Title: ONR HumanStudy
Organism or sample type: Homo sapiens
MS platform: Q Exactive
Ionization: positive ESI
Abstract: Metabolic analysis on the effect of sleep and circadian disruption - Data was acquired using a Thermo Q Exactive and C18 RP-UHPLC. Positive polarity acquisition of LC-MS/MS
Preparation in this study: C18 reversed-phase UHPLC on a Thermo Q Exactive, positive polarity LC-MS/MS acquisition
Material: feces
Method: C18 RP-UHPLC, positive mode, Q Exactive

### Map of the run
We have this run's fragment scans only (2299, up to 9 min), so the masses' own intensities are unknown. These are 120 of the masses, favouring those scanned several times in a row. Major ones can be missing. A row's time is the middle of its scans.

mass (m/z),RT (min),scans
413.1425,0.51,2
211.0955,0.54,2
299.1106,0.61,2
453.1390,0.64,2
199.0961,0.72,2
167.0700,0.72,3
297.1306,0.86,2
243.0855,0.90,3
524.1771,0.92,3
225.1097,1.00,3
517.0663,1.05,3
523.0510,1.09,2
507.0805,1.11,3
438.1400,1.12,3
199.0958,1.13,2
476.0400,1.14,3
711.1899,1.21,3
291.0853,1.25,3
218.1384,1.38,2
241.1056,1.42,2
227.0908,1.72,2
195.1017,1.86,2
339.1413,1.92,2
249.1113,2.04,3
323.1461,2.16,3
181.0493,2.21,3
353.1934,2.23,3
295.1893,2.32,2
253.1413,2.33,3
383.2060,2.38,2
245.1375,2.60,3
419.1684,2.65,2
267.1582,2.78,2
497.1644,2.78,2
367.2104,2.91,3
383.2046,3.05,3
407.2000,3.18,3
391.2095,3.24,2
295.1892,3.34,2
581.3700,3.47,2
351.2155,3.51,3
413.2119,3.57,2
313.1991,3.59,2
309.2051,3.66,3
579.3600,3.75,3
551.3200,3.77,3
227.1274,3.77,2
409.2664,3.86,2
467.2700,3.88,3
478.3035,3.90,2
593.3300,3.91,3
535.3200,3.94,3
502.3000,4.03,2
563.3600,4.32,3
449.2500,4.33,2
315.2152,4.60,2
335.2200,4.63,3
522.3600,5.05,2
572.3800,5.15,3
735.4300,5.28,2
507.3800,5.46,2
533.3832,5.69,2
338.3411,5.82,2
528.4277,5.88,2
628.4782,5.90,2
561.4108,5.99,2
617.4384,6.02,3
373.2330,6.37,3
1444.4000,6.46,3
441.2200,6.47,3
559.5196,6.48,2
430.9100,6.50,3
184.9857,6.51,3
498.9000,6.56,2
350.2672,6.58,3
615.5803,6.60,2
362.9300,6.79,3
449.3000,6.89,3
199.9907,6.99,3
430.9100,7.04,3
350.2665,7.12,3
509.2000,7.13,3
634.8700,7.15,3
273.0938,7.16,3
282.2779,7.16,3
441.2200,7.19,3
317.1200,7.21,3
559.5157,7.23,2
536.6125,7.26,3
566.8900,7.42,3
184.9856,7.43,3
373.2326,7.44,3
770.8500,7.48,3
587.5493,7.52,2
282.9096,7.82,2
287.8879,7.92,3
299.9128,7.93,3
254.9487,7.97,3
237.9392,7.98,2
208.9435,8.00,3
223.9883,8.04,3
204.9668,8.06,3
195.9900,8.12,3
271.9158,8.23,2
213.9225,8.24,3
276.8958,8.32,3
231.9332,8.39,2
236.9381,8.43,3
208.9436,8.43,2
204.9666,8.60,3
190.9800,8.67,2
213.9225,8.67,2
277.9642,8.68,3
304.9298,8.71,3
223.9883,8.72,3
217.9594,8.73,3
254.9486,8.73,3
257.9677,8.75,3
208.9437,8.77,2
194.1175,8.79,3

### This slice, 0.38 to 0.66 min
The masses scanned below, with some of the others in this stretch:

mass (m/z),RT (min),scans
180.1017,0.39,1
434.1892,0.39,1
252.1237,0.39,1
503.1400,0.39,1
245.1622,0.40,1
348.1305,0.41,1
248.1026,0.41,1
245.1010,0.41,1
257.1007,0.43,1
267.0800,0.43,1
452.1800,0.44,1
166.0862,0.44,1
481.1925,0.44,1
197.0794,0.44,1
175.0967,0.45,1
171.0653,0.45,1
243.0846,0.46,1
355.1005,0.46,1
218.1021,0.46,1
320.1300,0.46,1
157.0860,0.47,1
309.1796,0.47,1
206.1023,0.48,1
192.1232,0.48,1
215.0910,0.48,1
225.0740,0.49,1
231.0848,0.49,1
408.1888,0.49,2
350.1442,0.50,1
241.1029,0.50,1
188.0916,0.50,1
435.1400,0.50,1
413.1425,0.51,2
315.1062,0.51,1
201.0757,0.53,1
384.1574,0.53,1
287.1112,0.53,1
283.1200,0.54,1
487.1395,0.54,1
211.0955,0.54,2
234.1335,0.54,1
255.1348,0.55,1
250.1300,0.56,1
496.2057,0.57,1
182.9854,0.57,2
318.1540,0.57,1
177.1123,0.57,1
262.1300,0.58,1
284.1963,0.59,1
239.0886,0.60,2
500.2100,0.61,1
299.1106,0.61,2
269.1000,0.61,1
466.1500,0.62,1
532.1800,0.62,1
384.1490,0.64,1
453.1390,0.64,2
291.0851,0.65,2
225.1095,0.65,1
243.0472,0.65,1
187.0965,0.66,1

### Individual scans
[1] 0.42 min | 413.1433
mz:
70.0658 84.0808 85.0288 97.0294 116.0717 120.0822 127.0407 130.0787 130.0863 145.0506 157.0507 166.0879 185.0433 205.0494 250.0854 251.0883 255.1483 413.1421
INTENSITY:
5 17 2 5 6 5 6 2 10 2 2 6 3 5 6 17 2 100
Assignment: By mass alone: 116.0717 C5H10NO2+, 97.0294 C5H5O2+, 85.0288 C4H5O2+, 84.0808 C5H10N+, 70.0658 C4H8N+. Commonly read as 84.0808 (lysine or pipecolate immonium), 70.0658 (proline immonium), though other structures fit. Formula: undetermined. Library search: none.

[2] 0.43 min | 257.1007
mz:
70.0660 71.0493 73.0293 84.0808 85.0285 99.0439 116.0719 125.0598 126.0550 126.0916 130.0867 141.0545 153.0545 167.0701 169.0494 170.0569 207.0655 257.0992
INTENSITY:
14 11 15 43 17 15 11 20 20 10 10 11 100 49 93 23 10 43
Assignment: Neutral losses: C5H8O4 to 125.0598. By mass alone: 85.0285 C4H5O2+, 84.0808 C5H10N+, 73.0293 C3H5O2+, 70.0660 C4H8N+. Commonly read as 84.0808 (lysine or pipecolate immonium), though other structures fit. Formula: undetermined. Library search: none.

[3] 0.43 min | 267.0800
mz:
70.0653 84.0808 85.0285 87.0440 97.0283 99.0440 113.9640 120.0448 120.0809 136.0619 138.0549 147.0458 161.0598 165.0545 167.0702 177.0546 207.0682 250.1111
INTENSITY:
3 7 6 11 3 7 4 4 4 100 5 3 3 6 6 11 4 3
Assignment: Formula candidates: C12H15N2O3S+ 0.74. The first would be C12H14N2O3S as [M+H]+. Assuming C12H15N2O3S+: fragment formulas: 177.0546 C10H9O3+, 167.0702 C9H11O3+, 165.0545 C9H9O3+, 138.0549 C7H8NO2+, 120.0809 C8H10N+, 113.9640 C3NO2S+, 99.0440 C5H7O2+, 87.0440 C4H7O2+, 85.0285 C4H5O2+, 84.0808 C5H10N+. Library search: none.

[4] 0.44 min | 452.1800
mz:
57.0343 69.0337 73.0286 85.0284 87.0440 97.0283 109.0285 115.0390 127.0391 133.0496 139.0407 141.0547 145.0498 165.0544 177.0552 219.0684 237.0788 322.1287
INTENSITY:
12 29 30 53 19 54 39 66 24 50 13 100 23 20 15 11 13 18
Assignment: Ion C18H30NO12+, likely [M+NH4]+ of C18H26O12; structure open.
Assigned peaks: 57.0343 = C3H5O+; 69.0337 = C4H5O+; 73.0286 = C3H5O2+; 85.0284 = C4H5O2+; 87.0440 = C4H7O2+; 97.0283 = C5H5O2+; 109.0285 = C6H5O2+; 115.0390 = C5H7O3+; 127.0391 = C6H7O3+; 133.0496 = C5H9O4+; 141.0547 = C7H9O3+; 145.0498 = C6H9O4+; 165.0544 = C9H9O3+; 177.0552 = C10H9O3+; 219.0684 = C15H9NO+•; 237.0788 = C15H11NO2+•; 322.1287 = C16H20NO6+

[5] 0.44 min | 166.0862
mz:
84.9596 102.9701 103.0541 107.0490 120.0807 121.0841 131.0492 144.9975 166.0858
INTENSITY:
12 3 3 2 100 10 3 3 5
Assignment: The ion is C9H12NO2+. Class: Carboxylic acids and derivatives. May be an in-source fragment.
Assigned peaks: 120.0807 = C8H10N+ loss of CH2O2; 166.0858 = C9H12NO2+ precursor

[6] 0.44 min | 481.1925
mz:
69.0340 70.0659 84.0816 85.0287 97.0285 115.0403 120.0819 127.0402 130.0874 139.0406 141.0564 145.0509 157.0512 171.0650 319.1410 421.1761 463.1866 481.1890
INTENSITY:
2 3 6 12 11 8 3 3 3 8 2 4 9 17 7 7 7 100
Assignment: Neutral losses: C6H10O5 to 319.1410. By mass alone: 130.0874 C6H12NO2+, 120.0819 C8H10N+, 85.0287 C4H5O2+, 84.0816 C5H10N+, 70.0659 C4H8N+, 69.0340 C4H5O+. Commonly read as 120.0819 (phenylalanine immonium), 84.0816 (lysine or pipecolate immonium), 70.0659 (proline immonium), though other structures fit. Formula: undetermined. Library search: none.

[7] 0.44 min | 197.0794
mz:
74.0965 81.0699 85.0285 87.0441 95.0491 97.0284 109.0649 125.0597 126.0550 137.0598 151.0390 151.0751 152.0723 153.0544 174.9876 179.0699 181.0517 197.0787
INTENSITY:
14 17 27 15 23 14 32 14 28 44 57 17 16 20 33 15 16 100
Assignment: Neutral losses: H2O to 179.0699, CH2O2 to 151.0751. By mass alone: 87.0441 C4H7O2+, 85.0285 C4H5O2+, 81.0699 C6H9+. Formula: undetermined. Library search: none.

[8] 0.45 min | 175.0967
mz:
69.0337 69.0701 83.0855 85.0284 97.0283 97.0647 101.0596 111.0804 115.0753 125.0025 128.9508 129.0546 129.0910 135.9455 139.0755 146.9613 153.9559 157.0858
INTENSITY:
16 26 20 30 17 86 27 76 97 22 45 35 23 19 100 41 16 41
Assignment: Ion C8H15O4+, likely [M+H]+ of C8H14O4; structure open.
Assigned peaks: 69.0337 = C4H5O+ loss of C4H10O3; 69.0701 = C5H9+ loss of C3H6O4; 83.0855 = C6H11+ loss of C2H4O4; 85.0284 = C4H5O2+ loss of C4H10O2; 97.0283 = C5H5O2+; 97.0647 = C6H9O+ loss of C2H6O3; 101.0596 = C5H9O2+ loss of C3H6O2; 111.0804 = C7H11O+ loss of CH2O2 + H2O; 115.0753 = C6H11O2+ loss of C2H4O2; 129.0546 = C6H9O3+ loss of C2H6O; 129.0910 = C7H13O2+ loss of CH2O2; 139.0755 = C8H11O2+ loss of 2 H2O; 157.0858 = C8H13O3+ loss of H2O

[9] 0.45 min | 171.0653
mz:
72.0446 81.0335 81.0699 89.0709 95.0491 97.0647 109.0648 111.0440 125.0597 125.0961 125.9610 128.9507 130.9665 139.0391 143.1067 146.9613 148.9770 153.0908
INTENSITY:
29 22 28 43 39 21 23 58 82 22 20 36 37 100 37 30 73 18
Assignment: Ion C8H11O4+, likely [M+H]+ of C8H10O4; structure open.
Assigned peaks: 81.0335 = C5H5O+ loss of C3H6O3; 81.0699 = C6H9+ loss of C2H2O4; 95.0491 = C6H7O+ loss of C2H4O3; 97.0647 = C6H9O+ loss of C2H2O3; 109.0648 = C7H9O+ loss of CH2O3; 111.0440 = C6H7O2+ loss of C2H4O2; 125.0597 = C7H9O2+ loss of CH2O2; 139.0391 = C7H7O3+ loss of CH4O

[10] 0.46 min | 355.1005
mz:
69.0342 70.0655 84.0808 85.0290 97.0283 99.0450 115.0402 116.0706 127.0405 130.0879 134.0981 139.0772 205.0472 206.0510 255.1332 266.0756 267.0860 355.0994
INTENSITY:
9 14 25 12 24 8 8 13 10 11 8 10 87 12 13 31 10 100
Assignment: By mass alone: 116.0706 C5H10NO2+, 99.0450 C5H7O2+, 85.0290 C4H5O2+, 84.0808 C5H10N+, 70.0655 C4H8N+, 69.0342 C4H5O+. Commonly read as 84.0808 (lysine or pipecolate immonium), 70.0655 (proline immonium), though other structures fit. Formula: undetermined. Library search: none.

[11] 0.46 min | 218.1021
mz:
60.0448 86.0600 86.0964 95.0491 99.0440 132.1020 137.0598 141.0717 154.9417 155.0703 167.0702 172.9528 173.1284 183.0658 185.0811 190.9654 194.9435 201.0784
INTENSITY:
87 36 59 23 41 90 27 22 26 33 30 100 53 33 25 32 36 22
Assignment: Ion C9H16NO5+, likely [M+H]+ of C9H15NO5; structure open. This scan alone may not settle the call.
Assigned peaks: 60.0448 = C2H6NO+ loss of C7H10O4; 86.0600 = C4H8NO+ loss of C5H8O4; 86.0964 = C5H12N+ loss of C4H4O5; 95.0491 = C6H7O+ loss of C3H9NO4; 99.0440 = C5H7O2+ loss of C4H9NO3; 132.1020 = C6H14NO2+ loss of C3H2O3; 137.0598 = C8H9O2+; 155.0703 = C8H11O3+ loss of CH5NO2; 183.0658 = C9H11O4+ loss of H2O + NH3

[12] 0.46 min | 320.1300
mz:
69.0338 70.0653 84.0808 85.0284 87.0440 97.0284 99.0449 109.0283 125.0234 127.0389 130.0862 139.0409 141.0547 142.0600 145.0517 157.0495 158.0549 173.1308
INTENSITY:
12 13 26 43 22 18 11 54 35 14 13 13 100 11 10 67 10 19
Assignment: Tentative composition C11H23NNaO8+. This ion alone may not settle the call.
Assigned peaks: 69.0338 = C4H5O+; 70.0653 = C4H8N+; 84.0808 = C5H10N+; 85.0284 = C4H5O2+; 87.0440 = C4H7O2+; 97.0284 = C5H5O2+; 99.0449 = C5H7O2+; 109.0283 = C6H5O2+; 125.0234 = C6H5O3+; 127.0389 = C6H7O3+; 130.0862 = C6H12NO2+ loss of C5H11NaO6; 141.0547 = C7H9O3+; 157.0495 = C7H9O4+

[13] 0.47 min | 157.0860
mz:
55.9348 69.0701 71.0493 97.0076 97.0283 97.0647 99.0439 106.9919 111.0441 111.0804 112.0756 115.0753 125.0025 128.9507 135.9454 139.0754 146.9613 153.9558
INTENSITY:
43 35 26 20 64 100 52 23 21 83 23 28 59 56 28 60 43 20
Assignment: Comes out with scan 8, and the two masses fit one molecule, C8H14O4, as [M+H]+ there and [M+H-H2O]+ here. From this scan alone: Neutral losses: H2O to 139.0754, C2H2O to 115.0753, CH2O2 to 111.0804, C2H4O2 to 97.0647. By mass alone: 69.0701 C5H9+. Formula: undetermined. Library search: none.

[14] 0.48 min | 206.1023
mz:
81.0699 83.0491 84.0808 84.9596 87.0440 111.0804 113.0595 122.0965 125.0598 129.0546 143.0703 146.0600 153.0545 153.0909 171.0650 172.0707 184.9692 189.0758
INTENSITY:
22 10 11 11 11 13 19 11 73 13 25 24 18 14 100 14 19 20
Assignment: Ion C8H16NO5+, likely [M+NH4]+ of C8H12O5; structure open.
Assigned peaks: 81.0699 = C6H9+ loss of C2H7NO5; 83.0491 = C5H7O+ loss of C3H9NO4; 87.0440 = C4H7O2+ loss of C4H9NO3; 111.0804 = C7H11O+ loss of CH5NO4; 113.0595 = C6H9O2+ loss of C2H7NO3; 125.0598 = C7H9O2+; 129.0546 = C6H9O3+ loss of C2H7NO2; 143.0703 = C7H11O3+ loss of CH5NO2; 153.0545 = C8H9O3+ loss of 2 H2O + NH3; 171.0650 = C8H11O4+ loss of H2O + NH3; 189.0758 = C8H13O5+ loss of NH3

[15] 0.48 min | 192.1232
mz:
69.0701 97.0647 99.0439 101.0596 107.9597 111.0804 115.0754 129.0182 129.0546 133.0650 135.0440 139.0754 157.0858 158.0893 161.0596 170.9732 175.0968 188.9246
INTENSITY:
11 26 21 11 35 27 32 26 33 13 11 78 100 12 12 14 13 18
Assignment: Comes out with scan 8, and the two masses fit one molecule, C8H14O4, as [M+H]+ there and [M+NH4]+ here. So this ion is probably C8H18NO4+.
Assigned peaks: 69.0701 = C5H9+ loss of C3H9NO4; 97.0647 = C6H9O+; 99.0439 = C5H7O2+; 101.0596 = C5H9O2+ loss of C3H9NO2; 111.0804 = C7H11O+; 115.0754 = C6H11O2+ loss of C2H7NO2; 129.0546 = C6H9O3+; 139.0754 = C8H11O2+ loss of 2 H2O + NH3; 157.0858 = C8H13O3+ loss of H2O + NH3; 175.0968 = C8H15O4+ loss of NH3

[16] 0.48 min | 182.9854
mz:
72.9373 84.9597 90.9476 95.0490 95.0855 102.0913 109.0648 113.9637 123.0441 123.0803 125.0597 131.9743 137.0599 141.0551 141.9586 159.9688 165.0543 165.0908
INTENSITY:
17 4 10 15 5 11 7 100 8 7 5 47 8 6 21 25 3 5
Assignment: Reads as inorganic or metal-containing ion. This scan alone may not settle the call.

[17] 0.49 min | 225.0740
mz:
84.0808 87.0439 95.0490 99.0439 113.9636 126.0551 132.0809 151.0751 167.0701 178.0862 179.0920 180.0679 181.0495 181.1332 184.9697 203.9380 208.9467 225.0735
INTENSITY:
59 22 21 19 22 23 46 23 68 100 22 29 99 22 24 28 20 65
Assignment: By mass alone: 132.0809 C9H10N+, 87.0439 C4H7O2+. Formula: undetermined. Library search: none.

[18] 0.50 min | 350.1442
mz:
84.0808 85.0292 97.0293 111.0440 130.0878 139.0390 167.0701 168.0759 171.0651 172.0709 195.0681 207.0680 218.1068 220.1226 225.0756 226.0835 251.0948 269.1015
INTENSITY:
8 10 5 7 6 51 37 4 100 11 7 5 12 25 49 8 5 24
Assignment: Ion C14H24NO9+, likely [M+NH4]+ of C14H20O9; structure open. Class: Organooxygen compounds.
Assigned peaks: 85.0292 = C4H5O2+; 97.0293 = C5H5O2+; 111.0440 = C6H7O2+; 139.0390 = C7H7O3+; 167.0701 = C9H11O3+ loss of C5H13NO6; 171.0651 = C8H11O4+ loss of C6H13NO5; 225.0756 = C11H13O5+; 269.1015 = C13H17O6+
Possible structures for C14H20O9 [M+NH4]+ (probability): Koaburaside, COc1cc(OC2OC(CO)C(O)C(O)C2O)cc(OC)c1O (0.21); none of these (0.79)

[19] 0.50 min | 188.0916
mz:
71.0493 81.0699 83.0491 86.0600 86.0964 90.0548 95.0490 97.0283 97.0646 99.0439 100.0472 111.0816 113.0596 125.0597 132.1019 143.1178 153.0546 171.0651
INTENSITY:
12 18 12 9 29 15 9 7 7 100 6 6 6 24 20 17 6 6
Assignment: Appears at about the same time as scan 9, and together they fit one molecule, C8H10O4, as [M+H]+ there and [M+NH4]+ here. So this ion is probably C8H14NO4+.
Assigned peaks: 71.0493 = C4H7O+ loss of C4H7NO3; 81.0699 = C6H9+ loss of C2H5NO4; 83.0491 = C5H7O+ loss of C3H7NO3; 86.0600 = C4H8NO+ loss of C4H6O3; 86.0964 = C5H12N+ loss of C3H2O4; 90.0548 = C3H8NO2+ loss of C5H6O2; 95.0490 = C6H7O+ loss of C2H7NO3; 97.0283 = C5H5O2+ loss of C3H9NO2; 97.0646 = C6H9O+ loss of C2H5NO3; 99.0439 = C5H7O2+ loss of C3H7NO2; 111.0816 = C7H11O+ loss of CH3NO3; 113.0596 = C6H9O2+ loss of C2H5NO2; 125.0597 = C7H9O2+ loss of CH5NO2; 132.1019 = C6H14NO2+ loss of C2O2; 153.0546 = C8H9O3+ loss of H2O + NH3; 171.0651 = C8H11O4+ loss of NH3
Possible structures for C8H13NO4 [M+H]+ (probability): 2-(4-oxopentanoylamino)propanoic acid, CC(=O)CCC(=O)NC(C)C(=O)O (0.49); none of these (0.51)

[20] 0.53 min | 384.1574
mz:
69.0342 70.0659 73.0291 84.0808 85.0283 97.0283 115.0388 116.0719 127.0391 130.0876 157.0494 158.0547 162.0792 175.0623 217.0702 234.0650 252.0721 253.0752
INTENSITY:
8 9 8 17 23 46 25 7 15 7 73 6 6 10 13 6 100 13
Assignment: By mass alone: 115.0388 C5H7O3+, 85.0283 C4H5O2+, 84.0808 C5H10N+, 73.0291 C3H5O2+, 70.0659 C4H8N+, 69.0342 C4H5O+. Commonly read as 84.0808 (lysine or pipecolate immonium), though other structures fit. Formula candidates: C17H26N3O5S+ 0.08. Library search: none.

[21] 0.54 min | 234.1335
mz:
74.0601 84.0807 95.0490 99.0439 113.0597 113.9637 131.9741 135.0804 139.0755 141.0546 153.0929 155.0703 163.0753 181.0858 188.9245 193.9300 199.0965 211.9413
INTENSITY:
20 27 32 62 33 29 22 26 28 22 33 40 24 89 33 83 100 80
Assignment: The ion is C10H20NO5+.
Assigned peaks: 95.0490 = C6H7O+; 99.0439 = C5H7O2+ loss of C5H13NO3; 113.0597 = C6H9O2+ loss of C4H11NO3; 139.0755 = C8H11O2+; 141.0546 = C7H9O3+; 155.0703 = C8H11O3+; 163.0753 = C10H11O2+; 181.0858 = C10H13O3+ loss of 2 H2O + NH3; 199.0965 = C10H15O4+ loss of H2O + NH3

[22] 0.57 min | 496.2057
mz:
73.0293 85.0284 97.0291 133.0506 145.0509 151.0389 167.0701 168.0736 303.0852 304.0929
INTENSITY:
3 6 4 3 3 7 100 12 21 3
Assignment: Ion C20H34NO13+, likely [M+NH4]+ of C20H30O13; structure open.
Assigned peaks: 85.0284 = C4H5O2+; 151.0389 = C8H7O3+; 167.0701 = C9H11O3+

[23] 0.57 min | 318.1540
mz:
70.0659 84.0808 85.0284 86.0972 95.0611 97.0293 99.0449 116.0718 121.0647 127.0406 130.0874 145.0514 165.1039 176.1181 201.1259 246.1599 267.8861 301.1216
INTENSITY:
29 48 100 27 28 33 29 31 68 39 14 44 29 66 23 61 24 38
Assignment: The ion is C14H24NO7+.
Assigned peaks: 85.0284 = C4H5O2+; 97.0293 = C5H5O2+; 99.0449 = C5H7O2+; 121.0647 = C8H9O+ loss of C6H15NO6

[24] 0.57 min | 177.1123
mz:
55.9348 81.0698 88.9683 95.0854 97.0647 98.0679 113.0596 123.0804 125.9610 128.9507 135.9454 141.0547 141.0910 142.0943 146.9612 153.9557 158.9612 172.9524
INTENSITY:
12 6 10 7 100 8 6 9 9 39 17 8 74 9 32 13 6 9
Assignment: Ion C8H17O4+, likely [M+H]+ of C8H16O4; structure open.
Assigned peaks: 81.0698 = C6H9+; 95.0854 = C7H11+; 97.0647 = C6H9O+; 113.0596 = C6H9O2+; 141.0910 = C8H13O2+ loss of 2 H2O
Possible structures for C8H16O4 [M+H]+ (probability): CC(O)C1(O)CCC(O)OC1C (in silico) (0.18); 2,3-Dihydropyrenophorolic acid, CC(O)CCC(O)CCC(=O)O (0.04); none of these (0.78)

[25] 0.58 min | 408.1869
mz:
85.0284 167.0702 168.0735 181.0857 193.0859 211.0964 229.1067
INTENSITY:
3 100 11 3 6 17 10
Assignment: Tentatively COc1cc(CC(O)CO)cc(OC)c1OC1OC(CO)C(O)C(O)C1O or a related isomer (C17H26O10, [M+NH4]+).
Assigned peaks: 167.0702 = C9H11O3+; 193.0859 = C11H13O3+; 211.0964 = C11H15O4+ loss of C6H15NO6; 229.1067 = C11H17O5+ loss of C6H13NO5

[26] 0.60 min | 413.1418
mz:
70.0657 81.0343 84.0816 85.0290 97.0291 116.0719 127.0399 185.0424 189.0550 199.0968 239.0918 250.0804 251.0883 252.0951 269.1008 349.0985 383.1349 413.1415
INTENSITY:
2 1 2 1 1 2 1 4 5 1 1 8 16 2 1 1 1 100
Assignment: Comes out with scan 25, and together they fit one molecule, C17H26O10, as [M+NH4]+ there and [M+Na]+ here. Going by this scan only: Neutral losses: C6H10O5 to 251.0883. By mass alone: 97.0291 C5H5O2+, 85.0290 C4H5O2+, 84.0816 C5H10N+, 70.0657 C4H8N+. Formula: undetermined. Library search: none.

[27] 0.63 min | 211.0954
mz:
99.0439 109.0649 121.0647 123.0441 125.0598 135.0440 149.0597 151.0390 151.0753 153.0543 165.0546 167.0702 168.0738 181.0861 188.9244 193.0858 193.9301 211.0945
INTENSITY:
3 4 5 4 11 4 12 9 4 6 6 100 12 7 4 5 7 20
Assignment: The ion is C11H15O4+. May be an in-source fragment.
Assigned peaks: 121.0647 = C8H9O+ loss of C3H6O3; 125.0598 = C7H9O2+ loss of C4H6O2; 149.0597 = C9H9O2+ loss of C2H6O2; 151.0390 = C8H7O3+ loss of C3H8O; 151.0753 = C9H11O2+ loss of C2H4O2; 153.0543 = C8H9O3+ loss of C3H6O; 165.0546 = C9H9O3+ loss of C2H6O; 167.0702 = C9H11O3+ loss of C2H4O; 181.0861 = C10H13O3+ loss of CH2O; 193.0858 = C11H13O3+ loss of H2O; 211.0945 = C11H15O4+ precursor

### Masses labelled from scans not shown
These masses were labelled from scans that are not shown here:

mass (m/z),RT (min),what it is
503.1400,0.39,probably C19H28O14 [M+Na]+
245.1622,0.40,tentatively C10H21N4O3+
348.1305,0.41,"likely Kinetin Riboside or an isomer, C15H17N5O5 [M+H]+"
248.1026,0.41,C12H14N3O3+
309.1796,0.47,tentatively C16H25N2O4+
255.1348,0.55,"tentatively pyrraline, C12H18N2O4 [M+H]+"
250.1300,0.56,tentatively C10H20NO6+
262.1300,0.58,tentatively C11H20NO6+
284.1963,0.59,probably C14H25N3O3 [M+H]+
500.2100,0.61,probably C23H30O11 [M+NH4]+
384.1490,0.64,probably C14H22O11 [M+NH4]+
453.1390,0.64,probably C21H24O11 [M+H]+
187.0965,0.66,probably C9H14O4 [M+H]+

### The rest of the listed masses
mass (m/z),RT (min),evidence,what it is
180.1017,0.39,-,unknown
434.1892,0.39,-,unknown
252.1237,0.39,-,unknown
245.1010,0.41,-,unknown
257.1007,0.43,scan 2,unknown
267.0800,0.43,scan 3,unknown
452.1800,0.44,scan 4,probably C18H26O12 [M+NH4]+
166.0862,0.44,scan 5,C9H12NO2+
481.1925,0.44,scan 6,unknown
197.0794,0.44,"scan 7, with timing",probably [M+Na]+ of the molecule that gives 175.0967 (C8H14O4)
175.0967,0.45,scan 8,probably C8H14O4 [M+H]+
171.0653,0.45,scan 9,probably C8H10O4 [M+H]+
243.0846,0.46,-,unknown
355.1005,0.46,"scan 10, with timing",probably [M+Na]+ of the molecule that gives 350.1442 (C14H20O9)
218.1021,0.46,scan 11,probably C9H15NO5 [M+H]+
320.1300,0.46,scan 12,tentatively C11H23NNaO8+
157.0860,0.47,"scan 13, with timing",probably [M+H-H2O]+ of the molecule that gives 175.0967 (C8H14O4)
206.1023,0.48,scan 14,probably C8H12O5 [M+NH4]+
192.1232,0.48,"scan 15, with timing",probably [M+NH4]+ of the molecule that gives 175.0967 (C8H14O4)
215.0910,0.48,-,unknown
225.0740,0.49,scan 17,unknown
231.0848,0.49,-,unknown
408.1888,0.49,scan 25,"tentatively COc1cc(CC(O)CO)cc(OC)c1OC1OC(CO)C(O)C(O)C1O or an isomer, C17H26O10 [M+NH4]+"
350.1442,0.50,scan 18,probably C14H20O9 [M+NH4]+
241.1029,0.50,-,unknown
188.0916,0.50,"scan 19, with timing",probably [M+NH4]+ of the molecule that gives 171.0653 (C8H10O4)
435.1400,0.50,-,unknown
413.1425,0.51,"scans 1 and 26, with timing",probably [M+Na]+ of the molecule that gives 408.1888 (tentatively COc1cc(CC(O)CO)cc(OC)c1OC1OC(CO)C(O)C(O)C1O or an isomer)
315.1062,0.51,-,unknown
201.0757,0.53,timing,probably [M+H-NH3]+ of the molecule that gives 218.1021 (C9H15NO5)
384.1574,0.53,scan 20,unknown
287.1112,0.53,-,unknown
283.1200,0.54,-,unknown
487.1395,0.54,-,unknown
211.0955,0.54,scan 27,C11H15O4+
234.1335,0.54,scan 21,C10H20NO5+
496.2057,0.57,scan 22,probably C20H30O13 [M+NH4]+
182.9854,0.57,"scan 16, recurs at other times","probably an inorganic or metal-containing ion (perhaps background, or a peak's tail)"
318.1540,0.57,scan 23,C14H24NO7+
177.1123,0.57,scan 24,probably C8H16O4 [M+H]+
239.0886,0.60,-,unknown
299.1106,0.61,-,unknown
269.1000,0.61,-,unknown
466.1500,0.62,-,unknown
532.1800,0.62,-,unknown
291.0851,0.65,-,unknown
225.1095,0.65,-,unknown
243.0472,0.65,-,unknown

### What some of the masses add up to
- At 0.45 min, 4 masses probably come from one molecule, C8H14O4: 175.0967 [M+H]+, 197.0794 [M+Na]+, 192.1232 [M+NH4]+ and 157.0860 [M+H-H2O]+.
- At 0.45 min, 2 masses probably come from one molecule, C8H10O4: 171.0653 [M+H]+ and 188.0916 [M+NH4]+.
- At 0.46 min, 2 masses probably come from one molecule, C9H15NO5: 218.1021 [M+H]+ and 201.0757 [M+H-NH3]+.
- At 0.49 min, 2 masses probably come from one molecule, tentatively COc1cc(CC(O)CO)cc(OC)c1OC1OC(CO)C(O)C(O)C1O or an isomer (C17H26O10): 408.1888 [M+NH4]+ and 413.1425 [M+Na]+.
- At 0.50 min, 2 masses probably come from one molecule, C14H20O9: 350.1442 [M+NH4]+ and 355.1005 [M+Na]+.